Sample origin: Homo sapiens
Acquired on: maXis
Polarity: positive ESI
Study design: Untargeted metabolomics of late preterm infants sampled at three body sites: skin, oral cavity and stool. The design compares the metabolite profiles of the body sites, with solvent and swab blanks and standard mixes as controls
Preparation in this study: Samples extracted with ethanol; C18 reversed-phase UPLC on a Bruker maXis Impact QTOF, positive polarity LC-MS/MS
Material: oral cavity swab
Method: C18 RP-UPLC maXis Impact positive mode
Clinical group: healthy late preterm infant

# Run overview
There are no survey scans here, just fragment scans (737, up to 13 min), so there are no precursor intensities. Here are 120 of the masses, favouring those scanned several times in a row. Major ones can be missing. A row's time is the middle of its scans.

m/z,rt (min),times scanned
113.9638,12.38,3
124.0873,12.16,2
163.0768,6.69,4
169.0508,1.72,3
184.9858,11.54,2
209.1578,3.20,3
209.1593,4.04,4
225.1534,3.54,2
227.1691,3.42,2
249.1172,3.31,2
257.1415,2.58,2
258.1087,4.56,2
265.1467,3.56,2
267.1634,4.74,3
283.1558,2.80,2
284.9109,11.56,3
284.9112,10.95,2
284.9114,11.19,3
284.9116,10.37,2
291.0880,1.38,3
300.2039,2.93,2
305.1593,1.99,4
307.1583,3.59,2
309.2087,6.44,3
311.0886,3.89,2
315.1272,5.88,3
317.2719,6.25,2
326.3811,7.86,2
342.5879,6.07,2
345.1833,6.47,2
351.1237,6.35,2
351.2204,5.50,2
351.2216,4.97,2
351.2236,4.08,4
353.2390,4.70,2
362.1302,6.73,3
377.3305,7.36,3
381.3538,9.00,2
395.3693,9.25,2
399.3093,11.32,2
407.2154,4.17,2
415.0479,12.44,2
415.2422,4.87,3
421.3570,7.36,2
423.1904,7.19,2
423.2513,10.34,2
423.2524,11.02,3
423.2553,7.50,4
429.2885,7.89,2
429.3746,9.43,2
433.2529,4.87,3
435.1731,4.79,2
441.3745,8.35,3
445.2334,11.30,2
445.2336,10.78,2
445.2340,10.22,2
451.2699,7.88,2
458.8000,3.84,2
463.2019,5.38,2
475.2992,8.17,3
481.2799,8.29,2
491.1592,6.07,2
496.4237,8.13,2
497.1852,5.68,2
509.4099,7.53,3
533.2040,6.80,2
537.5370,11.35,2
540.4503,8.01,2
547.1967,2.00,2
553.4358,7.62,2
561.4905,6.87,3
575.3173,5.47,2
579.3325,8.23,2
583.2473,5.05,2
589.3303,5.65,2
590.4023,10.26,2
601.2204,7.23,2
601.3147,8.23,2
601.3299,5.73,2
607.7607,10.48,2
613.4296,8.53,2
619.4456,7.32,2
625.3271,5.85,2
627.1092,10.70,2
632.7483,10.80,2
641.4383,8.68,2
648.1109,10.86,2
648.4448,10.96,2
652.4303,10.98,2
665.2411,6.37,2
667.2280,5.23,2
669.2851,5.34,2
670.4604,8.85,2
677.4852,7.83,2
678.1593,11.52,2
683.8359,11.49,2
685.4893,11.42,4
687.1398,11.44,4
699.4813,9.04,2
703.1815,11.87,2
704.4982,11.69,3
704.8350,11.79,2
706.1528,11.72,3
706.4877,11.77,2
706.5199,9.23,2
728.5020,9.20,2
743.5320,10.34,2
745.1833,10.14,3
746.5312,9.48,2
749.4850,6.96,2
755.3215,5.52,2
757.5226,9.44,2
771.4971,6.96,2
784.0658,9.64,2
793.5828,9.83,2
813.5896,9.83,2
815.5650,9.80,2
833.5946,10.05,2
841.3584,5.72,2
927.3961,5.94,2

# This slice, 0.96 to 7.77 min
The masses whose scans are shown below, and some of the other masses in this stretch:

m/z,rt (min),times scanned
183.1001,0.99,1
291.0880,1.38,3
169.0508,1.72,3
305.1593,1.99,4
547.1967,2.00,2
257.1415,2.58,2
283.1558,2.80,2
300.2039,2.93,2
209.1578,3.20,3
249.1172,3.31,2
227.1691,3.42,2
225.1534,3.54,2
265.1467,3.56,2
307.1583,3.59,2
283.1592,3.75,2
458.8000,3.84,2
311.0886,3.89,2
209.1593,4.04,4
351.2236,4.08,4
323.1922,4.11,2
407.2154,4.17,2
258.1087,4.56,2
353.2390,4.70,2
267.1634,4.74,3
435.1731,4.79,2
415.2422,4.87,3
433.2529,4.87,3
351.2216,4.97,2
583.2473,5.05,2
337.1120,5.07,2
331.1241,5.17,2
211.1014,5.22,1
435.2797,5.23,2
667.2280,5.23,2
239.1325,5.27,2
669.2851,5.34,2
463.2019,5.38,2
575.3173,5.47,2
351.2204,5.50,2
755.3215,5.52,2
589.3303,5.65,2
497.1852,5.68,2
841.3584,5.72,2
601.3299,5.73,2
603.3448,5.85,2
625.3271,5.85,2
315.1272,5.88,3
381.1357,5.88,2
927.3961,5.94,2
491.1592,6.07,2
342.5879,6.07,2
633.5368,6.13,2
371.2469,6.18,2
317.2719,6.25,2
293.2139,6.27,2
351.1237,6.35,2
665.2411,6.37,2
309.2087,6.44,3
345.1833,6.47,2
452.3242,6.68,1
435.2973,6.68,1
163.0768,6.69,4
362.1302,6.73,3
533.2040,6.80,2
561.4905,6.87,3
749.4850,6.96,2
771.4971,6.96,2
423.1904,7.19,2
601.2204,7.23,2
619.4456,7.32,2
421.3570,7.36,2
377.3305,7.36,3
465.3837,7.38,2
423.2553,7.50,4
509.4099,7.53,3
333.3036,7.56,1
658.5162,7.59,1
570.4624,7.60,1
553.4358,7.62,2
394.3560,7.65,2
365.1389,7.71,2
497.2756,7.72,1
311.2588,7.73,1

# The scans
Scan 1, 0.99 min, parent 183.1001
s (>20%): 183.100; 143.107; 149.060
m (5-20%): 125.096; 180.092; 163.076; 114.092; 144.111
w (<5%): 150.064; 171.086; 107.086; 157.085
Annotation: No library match. Formula candidates: C10H15O3+, score 0.20.

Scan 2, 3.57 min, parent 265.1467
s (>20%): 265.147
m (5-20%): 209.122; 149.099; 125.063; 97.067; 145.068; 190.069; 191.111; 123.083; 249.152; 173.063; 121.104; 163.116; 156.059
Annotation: Ion formula probably C15H21O4+. This scan alone may not settle the call.

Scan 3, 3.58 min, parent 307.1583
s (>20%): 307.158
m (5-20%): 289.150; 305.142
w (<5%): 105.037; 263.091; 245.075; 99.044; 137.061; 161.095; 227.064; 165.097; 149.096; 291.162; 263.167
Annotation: Ion formula probably C17H23O5+. This scan alone may not settle the call.

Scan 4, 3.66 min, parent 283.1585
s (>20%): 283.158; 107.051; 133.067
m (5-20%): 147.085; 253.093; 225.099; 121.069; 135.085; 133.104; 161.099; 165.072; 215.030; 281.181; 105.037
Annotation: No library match. Formula candidates: C13H23N4OS+, score 0.11.

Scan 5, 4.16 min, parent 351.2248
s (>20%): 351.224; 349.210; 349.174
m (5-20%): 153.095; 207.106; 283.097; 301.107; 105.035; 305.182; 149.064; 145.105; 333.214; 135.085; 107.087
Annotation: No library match. No formula scored well. Precursor loses H2O to 333.214, C2H6O to 305.182. By mass alone: 107.087 C8H11+.

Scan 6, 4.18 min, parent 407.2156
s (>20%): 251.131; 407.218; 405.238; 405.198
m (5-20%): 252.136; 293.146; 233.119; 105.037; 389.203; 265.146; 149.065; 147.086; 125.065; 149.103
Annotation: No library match. Formula candidates: C22H29F2N2O3+, score 0.82. The first would be C22H28F2N2O3 as [M+H]+. Assuming C22H29F2N2O3+: assigned ions: 389.203 C22H27F2N2O2+, 233.119 C14H17O3+, 105.037 C4H6FO2+. Precursor loses H2O to 389.203.

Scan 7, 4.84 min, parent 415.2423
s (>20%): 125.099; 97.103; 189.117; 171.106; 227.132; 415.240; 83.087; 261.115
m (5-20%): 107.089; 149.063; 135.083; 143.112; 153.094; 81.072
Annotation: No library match. No formula scored well. By mass alone: 97.103 C7H13+, 83.087 C6H11+, 81.072 C6H9+.

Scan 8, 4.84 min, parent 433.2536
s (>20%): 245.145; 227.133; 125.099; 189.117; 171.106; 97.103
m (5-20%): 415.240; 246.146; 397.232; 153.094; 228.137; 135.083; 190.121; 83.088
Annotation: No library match. No formula scored well. Precursor loses H2O to 415.240, 2 H2O to 397.232.

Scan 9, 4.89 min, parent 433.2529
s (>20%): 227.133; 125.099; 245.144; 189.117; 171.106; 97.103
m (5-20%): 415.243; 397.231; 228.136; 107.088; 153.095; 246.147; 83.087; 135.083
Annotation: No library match. No formula scored well. Precursor loses H2O to 415.243, 2 H2O to 397.231. By mass alone: 83.087 C6H11+.

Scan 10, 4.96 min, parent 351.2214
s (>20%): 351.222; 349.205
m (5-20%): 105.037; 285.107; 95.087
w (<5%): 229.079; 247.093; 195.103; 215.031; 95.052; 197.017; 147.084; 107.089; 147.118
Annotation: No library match. Formula candidates: C17H35O5S+, score 0.09. By mass alone: 95.087 C7H11+.

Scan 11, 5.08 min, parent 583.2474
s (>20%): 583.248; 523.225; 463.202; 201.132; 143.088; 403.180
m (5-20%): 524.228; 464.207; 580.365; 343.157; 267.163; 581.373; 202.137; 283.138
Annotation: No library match. No formula scored well. Precursor loses C2H4O2 to 523.225, C6H12O6 to 403.180.

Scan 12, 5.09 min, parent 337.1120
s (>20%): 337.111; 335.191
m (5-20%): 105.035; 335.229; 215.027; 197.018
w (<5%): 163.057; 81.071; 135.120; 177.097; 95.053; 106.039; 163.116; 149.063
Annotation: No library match. No formula scored well. By mass alone: 81.071 C6H9+.

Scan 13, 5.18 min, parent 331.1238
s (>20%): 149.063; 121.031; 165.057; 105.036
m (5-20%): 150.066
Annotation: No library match. Formula candidates: C16H19N4O2S+, score 0.23.

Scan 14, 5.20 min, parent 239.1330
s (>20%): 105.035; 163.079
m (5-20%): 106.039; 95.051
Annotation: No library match. Formula candidates: C11H19N4S+, score 0.12.

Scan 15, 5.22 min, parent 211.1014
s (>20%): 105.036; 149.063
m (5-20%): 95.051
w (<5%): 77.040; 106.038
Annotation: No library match. Formula candidates: C8H19O4S+, score 0.23.

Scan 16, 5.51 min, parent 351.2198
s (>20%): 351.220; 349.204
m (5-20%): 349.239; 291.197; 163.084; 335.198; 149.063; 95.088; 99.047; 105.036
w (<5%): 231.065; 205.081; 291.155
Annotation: The ion is C20H31O5+. This scan alone may not settle the call.

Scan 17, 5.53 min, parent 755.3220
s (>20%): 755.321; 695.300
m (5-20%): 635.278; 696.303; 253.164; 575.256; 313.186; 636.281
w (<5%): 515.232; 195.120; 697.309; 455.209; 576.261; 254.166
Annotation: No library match. No formula scored well. Precursor loses C2H4O2 to 695.300, C6H12O6 to 575.256.

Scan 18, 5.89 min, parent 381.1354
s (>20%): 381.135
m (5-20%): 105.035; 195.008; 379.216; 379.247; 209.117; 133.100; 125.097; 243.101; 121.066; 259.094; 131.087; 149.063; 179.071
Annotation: Ion C20H22NaO6+, likely [M+Na]+ of C20H22O6; structure open. Class: Benzene and substituted derivatives. Another ion of the same compound would help confirm this.
Peak assignments: 105.035: C7H5O+; 121.066: C8H9O+; 125.097: C8H13O+; 131.087: C10H11+; 179.071: C10H11O3+; 381.135: precursor

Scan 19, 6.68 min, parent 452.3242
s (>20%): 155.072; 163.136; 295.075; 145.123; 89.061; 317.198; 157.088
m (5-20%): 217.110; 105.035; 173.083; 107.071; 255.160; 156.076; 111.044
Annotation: The ion is C22H46NO8+.
Peak assignments: 89.061: C4H9O2+; 105.035: C7H5O+; 107.071: C4H11O3+; 111.044: C6H7O2+; 145.123: C8H17O2+; 155.072: C8H11O3+; 157.088: C8H13O3+; 173.083: C8H13O4+

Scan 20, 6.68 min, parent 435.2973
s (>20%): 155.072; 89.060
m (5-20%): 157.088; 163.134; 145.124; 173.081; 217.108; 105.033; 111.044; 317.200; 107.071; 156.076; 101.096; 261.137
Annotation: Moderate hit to Bis[2-(2-butoxyethoxy)ethyl] hexandioate, C(C)CCOCCOCCOC(=O)CCCCC(=O)OCCOCCOCCCC; C22H42O8 as [M+H]+. The formula is firmer than the structure.
Peak assignments: 89.060: C4H9O2+; 101.096: C6H13O+; 107.071: C4H11O3+; 111.044: C6H7O2+; 145.124: C8H17O2+; 155.072: C8H11O3+; 157.088: C8H13O3+; 163.134: C8H19O3+; 173.081: C8H13O4+; 217.108: C10H17O5+; 261.137: C12H21O6+; 317.200: C16H29O6+

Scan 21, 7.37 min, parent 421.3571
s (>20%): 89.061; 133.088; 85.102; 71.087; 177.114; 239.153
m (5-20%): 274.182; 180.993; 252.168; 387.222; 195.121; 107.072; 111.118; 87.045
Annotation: Ion C23H49O6+, likely [M+H]+ of C23H48O6; structure open. This scan alone may not settle the call.
Peak assignments: 71.087: C5H11+; 85.102: C6H13+; 87.045: C4H7O2+; 107.072: C4H11O3+; 111.118: C8H15+; 195.121: C8H19O5+

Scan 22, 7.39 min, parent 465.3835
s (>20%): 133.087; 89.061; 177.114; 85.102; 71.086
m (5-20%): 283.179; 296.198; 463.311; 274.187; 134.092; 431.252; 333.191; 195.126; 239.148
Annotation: Ion C25H53O7+, likely [M+H]+ of C25H52O7; structure open. This scan alone may not settle the call.
Peak assignments: 71.086: C5H11+; 85.102: C6H13+; 239.148: C10H23O6+; 283.179: C12H27O7+
Chance of each structure for C25H52O7 [M+H]+: CCCCCCCCCCCCCOCCOCCOCCOCCOCCOCCO 0.34; CC(C)CCCCCCCCCCOCCOCCOCCOCCOCCOCCO 0.04; something else 0.62

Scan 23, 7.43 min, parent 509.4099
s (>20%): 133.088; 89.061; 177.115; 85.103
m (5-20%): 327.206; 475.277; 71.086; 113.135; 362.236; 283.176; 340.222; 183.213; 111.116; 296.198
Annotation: Ion C27H57O8+, likely [M+H]+ of C27H56O8; structure open. Class: Organooxygen compounds. This scan alone may not settle the call.
Peak assignments: 71.086: C5H11+; 85.103: C6H13+; 111.116: C8H15+; 113.135: C8H17+; 183.213: C13H27+; 283.176: C12H27O7+
Chance of each structure for C27H56O8 [M+H]+: CCCCCCCCCCCCCOCCOCCOCCOCCOCCOCCOCCO 0.10; CC(C)CCCCCCCCCCOCCOCCOCCOCCOCCOCCOCCO 0.08; something else 0.82

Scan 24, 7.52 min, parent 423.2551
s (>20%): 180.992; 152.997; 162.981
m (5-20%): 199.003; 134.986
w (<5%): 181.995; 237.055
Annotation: Tentatively dibutyl 2-dibutoxyphosphorylbutanedioate, CCCCOC(=O)CC(C(=O)OCCCC)P(=O)(OCCCC)OCCCC (C20H39O7P, [M+H]+). This scan alone may not settle the call.
Peak assignments: 134.986: C3H4O4P+; 152.997: C3H6O5P+; 162.981: C4H4O5P+; 180.992: C4H6O6P+; 237.055: C8H14O6P+
Chance of each structure for C20H39O7P [M+H]+: dibutyl 2-dibutoxyphosphorylbutanedioate, CCCCOC(=O)CC(C(=O)OCCCC)P(=O)(OCCCC)OCCCC 0.54; something else 0.46

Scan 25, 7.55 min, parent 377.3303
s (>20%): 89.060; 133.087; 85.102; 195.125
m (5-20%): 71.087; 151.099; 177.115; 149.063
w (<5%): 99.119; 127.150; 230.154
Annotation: Ion formula probably C21H45O5+. Another ion of the same compound would help confirm this.
Peak assignments: 71.087: C5H11+; 85.102: C6H13+; 99.119: C7H15+; 127.150: C9H19+; 195.125: C8H19O5+

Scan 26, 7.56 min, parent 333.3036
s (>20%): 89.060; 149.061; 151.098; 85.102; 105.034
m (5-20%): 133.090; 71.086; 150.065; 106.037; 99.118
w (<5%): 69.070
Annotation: Ion formula probably C19H41O4+. This scan alone may not settle the call.
Peak assignments: 69.070: C5H9+; 71.086: C5H11+; 85.102: C6H13+; 99.118: C7H15+; 151.098: C6H15O4+
Chance of each structure for C19H40O4 [M+H]+: 2-[2-(2-tridecoxyethoxy)ethoxy]ethanol, CCCCCCCCCCCCCOCCOCCOCCO 0.27; 2-[2-[2-(11-methyldodecoxy)ethoxy]ethoxy]ethanol, CC(C)CCCCCCCCCCOCCOCCOCCO 0.04; something else 0.69

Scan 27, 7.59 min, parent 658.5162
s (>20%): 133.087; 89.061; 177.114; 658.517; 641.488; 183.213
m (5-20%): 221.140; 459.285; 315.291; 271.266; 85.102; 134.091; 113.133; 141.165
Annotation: Ion C33H72NO11+, likely [M+NH4]+ of C33H68O11; structure open. Class: Organooxygen compounds.
Peak assignments: 85.102: C6H13+; 89.061: C4H9O2+; 113.133: C8H17+; 133.087: C6H13O3+; 141.165: C10H21+; 177.114: C8H17O4+; 221.140: C10H21O5+; 271.266: C17H35O2+; 315.291: C19H39O3+; 459.285: C20H43O11+; 641.488: C33H69O11+; 658.517: precursor
Chance of each structure for C33H68O11 [M+NH4]+: C13-Alcohol-10-ethoxylate, CCCCCCCCCCCCCOCCOCCOCCOCCOCCOCCOCCOCCOCCOCCO 0.26; CC(C)CCCCCCCCCCOCCOCCOCCOCCOCCOCCOCCOCCOCCOCCO 0.09; something else 0.65

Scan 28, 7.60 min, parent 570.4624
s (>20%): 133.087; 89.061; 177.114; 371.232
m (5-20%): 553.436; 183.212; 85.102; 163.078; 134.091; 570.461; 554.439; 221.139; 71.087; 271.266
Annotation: Ion C29H64NO9+, likely [M+NH4]+ of C29H60O9; structure open. Class: Organooxygen compounds.
Peak assignments: 71.087: C5H11+; 85.102: C6H13+; 89.061: C4H9O2+; 133.087: C6H13O3+; 163.078: C10H11O2+; 177.114: C8H17O4+; 183.212: C13H27+; 221.139: C10H21O5+; 271.266: C17H35O2+; 371.232: C16H35O9+; 553.436: C29H61O9+; 570.461: precursor
Chance of each structure for C29H60O9 [M+NH4]+: CCCCCCCCCCCC(C)OCCOCCOCCOCCOCCOCCOCCOCCO 0.26; CCCCCCCCCCCCCOCCOCCOCCOCCOCCOCCOCCOCCO 0.14; CCCCCCCCCCC(CC)OCCOCCOCCOCCOCCOCCOCCOCCO (in silico) 0.04; CCCCCCC(CCCCCC)OCCOCCOCCOCCOCCOCCOCCOCCO (in silico) 0.03; something else 0.53

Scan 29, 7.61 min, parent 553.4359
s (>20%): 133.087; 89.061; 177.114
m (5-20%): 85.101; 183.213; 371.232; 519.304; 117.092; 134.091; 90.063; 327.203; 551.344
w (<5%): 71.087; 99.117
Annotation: Elutes with scan 28, and the two masses fit one molecule, C29H60O9, as [M+NH4]+ there and [M+H]+ here. The ion is then C29H61O9+.
Peak assignments: 71.087: C5H11+; 85.101: C6H13+; 89.061: C4H9O2+; 99.117: C7H15+; 117.092: C6H13O2+; 133.087: C6H13O3+; 177.114: C8H17O4+; 183.213: C13H27+; 327.203: C14H31O8+; 371.232: C16H35O9+
Chance of each structure for C29H60O9 [M+H]+: CCCCCCCCCCCCCOCCOCCOCCOCCOCCOCCOCCOCCO 0.26; CC(C)CCCCCCCCCCOCCOCCOCCOCCOCCOCCOCCOCCO 0.03; something else 0.71

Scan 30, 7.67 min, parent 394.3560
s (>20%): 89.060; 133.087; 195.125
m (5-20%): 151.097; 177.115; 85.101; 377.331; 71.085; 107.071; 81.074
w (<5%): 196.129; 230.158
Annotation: Ion C21H48NO5+, likely [M+NH4]+ of C21H44O5; structure open. Class: Organooxygen compounds.
Peak assignments: 71.085: C5H11+; 85.101: C6H13+; 107.071: C4H11O3+; 151.097: C6H15O4+; 377.331: C21H45O5+
Chance of each structure for C21H44O5 [M+NH4]+: 2-[2-[2-(2-tridecoxyethoxy)ethoxy]ethoxy]ethanol, CCCCCCCCCCCCCOCCOCCOCCOCCO 0.13; 2-[2-[2-(2-tridecan-7-yloxyethoxy)ethoxy]ethoxy]ethanol, CCCCCCC(CCCCCC)OCCOCCOCCOCCO 0.06; CCCCCCCCCCCC(C)OCCOCCOCCOCCO (in silico) 0.04; something else 0.77

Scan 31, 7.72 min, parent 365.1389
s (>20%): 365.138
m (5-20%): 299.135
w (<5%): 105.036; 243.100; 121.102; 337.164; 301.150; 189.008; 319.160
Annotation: Ion formula probably C20H22NaO5+. This scan alone may not settle the call.

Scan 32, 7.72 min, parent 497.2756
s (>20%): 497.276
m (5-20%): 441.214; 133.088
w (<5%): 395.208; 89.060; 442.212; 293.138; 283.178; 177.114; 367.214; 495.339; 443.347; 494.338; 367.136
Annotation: Ion formula probably C24H42NaO9+.
Peak assignments: 89.060: C4H9O2+; 133.088: C6H13O3+; 177.114: C8H17O4+; 283.178: C12H27O7+; 293.138: C14H22NaO5+; 367.136: C16H24NaO8+; 441.214: C20H34NaO9+; 497.276: precursor

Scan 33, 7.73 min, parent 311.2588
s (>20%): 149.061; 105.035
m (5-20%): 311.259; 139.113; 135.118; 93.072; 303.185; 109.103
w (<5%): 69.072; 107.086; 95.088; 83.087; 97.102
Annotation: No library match. Formula candidates: C19H35O3+, score 0.82. Assuming C19H35O3+: assigned product ions: 139.113 C9H15O+, 135.118 C10H15+, 109.103 C8H13+, 107.086 C8H11+, 105.035 C7H5O+, 97.102 C7H13+, 93.072 C7H9+, 83.087 C6H11+, 69.072 C5H9+.

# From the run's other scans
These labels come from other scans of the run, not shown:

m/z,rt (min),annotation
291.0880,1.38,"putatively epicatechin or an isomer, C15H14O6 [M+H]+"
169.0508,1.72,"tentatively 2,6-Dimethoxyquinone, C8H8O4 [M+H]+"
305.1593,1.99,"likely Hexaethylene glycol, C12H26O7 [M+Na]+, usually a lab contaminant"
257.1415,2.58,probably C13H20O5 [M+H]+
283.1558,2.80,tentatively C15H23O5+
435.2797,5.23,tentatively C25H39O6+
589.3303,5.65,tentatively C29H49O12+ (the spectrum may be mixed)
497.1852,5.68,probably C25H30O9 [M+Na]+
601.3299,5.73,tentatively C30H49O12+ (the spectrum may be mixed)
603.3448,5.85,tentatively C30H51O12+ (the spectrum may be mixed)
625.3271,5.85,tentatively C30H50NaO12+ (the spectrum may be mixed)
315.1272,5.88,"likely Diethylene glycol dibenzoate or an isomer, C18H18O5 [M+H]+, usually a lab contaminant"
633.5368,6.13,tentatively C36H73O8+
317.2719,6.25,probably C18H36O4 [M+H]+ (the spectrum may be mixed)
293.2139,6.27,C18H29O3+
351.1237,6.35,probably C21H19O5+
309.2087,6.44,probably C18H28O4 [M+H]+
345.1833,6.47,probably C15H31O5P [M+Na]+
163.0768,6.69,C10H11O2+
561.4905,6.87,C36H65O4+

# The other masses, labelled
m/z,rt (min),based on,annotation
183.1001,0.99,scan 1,unknown
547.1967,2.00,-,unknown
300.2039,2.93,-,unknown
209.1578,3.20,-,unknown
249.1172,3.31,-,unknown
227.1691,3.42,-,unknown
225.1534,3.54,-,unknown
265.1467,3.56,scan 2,tentatively C15H21O4+
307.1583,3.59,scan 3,tentatively C17H23O5+
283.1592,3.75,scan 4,unknown
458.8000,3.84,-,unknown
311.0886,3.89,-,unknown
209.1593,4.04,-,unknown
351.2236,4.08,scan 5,unknown
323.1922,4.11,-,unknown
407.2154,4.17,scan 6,unknown
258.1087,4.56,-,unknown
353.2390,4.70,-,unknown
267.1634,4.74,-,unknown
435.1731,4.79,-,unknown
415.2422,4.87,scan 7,unknown
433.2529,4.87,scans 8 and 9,unknown
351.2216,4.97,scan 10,unknown
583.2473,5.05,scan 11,unknown
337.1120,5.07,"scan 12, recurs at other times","unknown (perhaps background, or a peak's tail)"
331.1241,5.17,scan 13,unknown
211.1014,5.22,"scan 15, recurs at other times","unknown (perhaps background, or a peak's tail)"
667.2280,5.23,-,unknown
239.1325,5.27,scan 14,unknown
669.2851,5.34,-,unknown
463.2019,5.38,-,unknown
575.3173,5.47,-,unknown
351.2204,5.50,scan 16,probably C20H31O5+
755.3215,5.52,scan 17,unknown
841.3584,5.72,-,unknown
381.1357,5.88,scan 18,probably C20H22O6 [M+Na]+
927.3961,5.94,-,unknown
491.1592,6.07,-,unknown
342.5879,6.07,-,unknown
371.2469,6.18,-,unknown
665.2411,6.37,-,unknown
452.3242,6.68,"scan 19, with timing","probably [M+NH4]+ of the molecule that gives 435.2973 (tentatively Bis[2-(2-butoxyethoxy)ethyl] hexandioate or an isomer), usually a lab contaminant"
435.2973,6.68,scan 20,"tentatively Bis[2-(2-butoxyethoxy)ethyl] hexandioate or an isomer, C22H42O8 [M+H]+, usually a lab contaminant"
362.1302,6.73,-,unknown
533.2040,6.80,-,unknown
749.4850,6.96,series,"probably a PEG-type polymer or detergent, one of a series 44.026 Da apart in neutral mass"
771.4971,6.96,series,"probably a PEG-type polymer or detergent, one of a series 44.026 Da apart in neutral mass"
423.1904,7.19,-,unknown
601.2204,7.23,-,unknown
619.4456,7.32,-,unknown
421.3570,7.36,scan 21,"probably C23H48O6 [M+H]+, in a PEG-type series, so probably a contaminant"
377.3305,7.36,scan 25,"tentatively C21H45O5+, in a PEG-type series, so probably a contaminant"
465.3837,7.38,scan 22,"probably C25H52O7 [M+H]+, in a PEG-type series, so probably a contaminant"
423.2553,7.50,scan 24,"tentatively dibutyl 2-dibutoxyphosphorylbutanedioate, C20H39O7P [M+H]+, usually a lab contaminant"
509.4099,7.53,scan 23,"probably C27H56O8 [M+H]+, in a PEG-type series, so probably a contaminant"
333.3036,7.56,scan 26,"tentatively C19H41O4+, in a PEG-type series, so probably a contaminant"
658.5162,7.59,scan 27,probably C33H68O11 [M+NH4]+
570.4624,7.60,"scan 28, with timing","probably [M+NH4]+ of the molecule that gives 553.4358 (C29H60O9), in a PEG-type series, so probably a contaminant"
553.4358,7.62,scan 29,"probably C29H60O9 [M+H]+, in a PEG-type series, so probably a contaminant"
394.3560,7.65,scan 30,probably C21H44O5 [M+NH4]+
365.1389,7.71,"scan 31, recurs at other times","tentatively C20H22NaO5+ (perhaps background, or a peak's tail)"
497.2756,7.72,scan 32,tentatively C24H42NaO9+
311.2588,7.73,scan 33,unknown

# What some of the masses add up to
- At 6.68 min, 2 masses probably come from one molecule, tentatively Bis[2-(2-butoxyethoxy)ethyl] hexandioate or an isomer (C22H42O8), usually a lab contaminant: 435.2973 [M+H]+ and 452.3242 [M+NH4]+.
- At 7.62 min, 2 masses probably come from one molecule, C29H60O9, in a PEG-type series, so probably a contaminant: 553.4358 [M+H]+ and 570.4624 [M+NH4]+.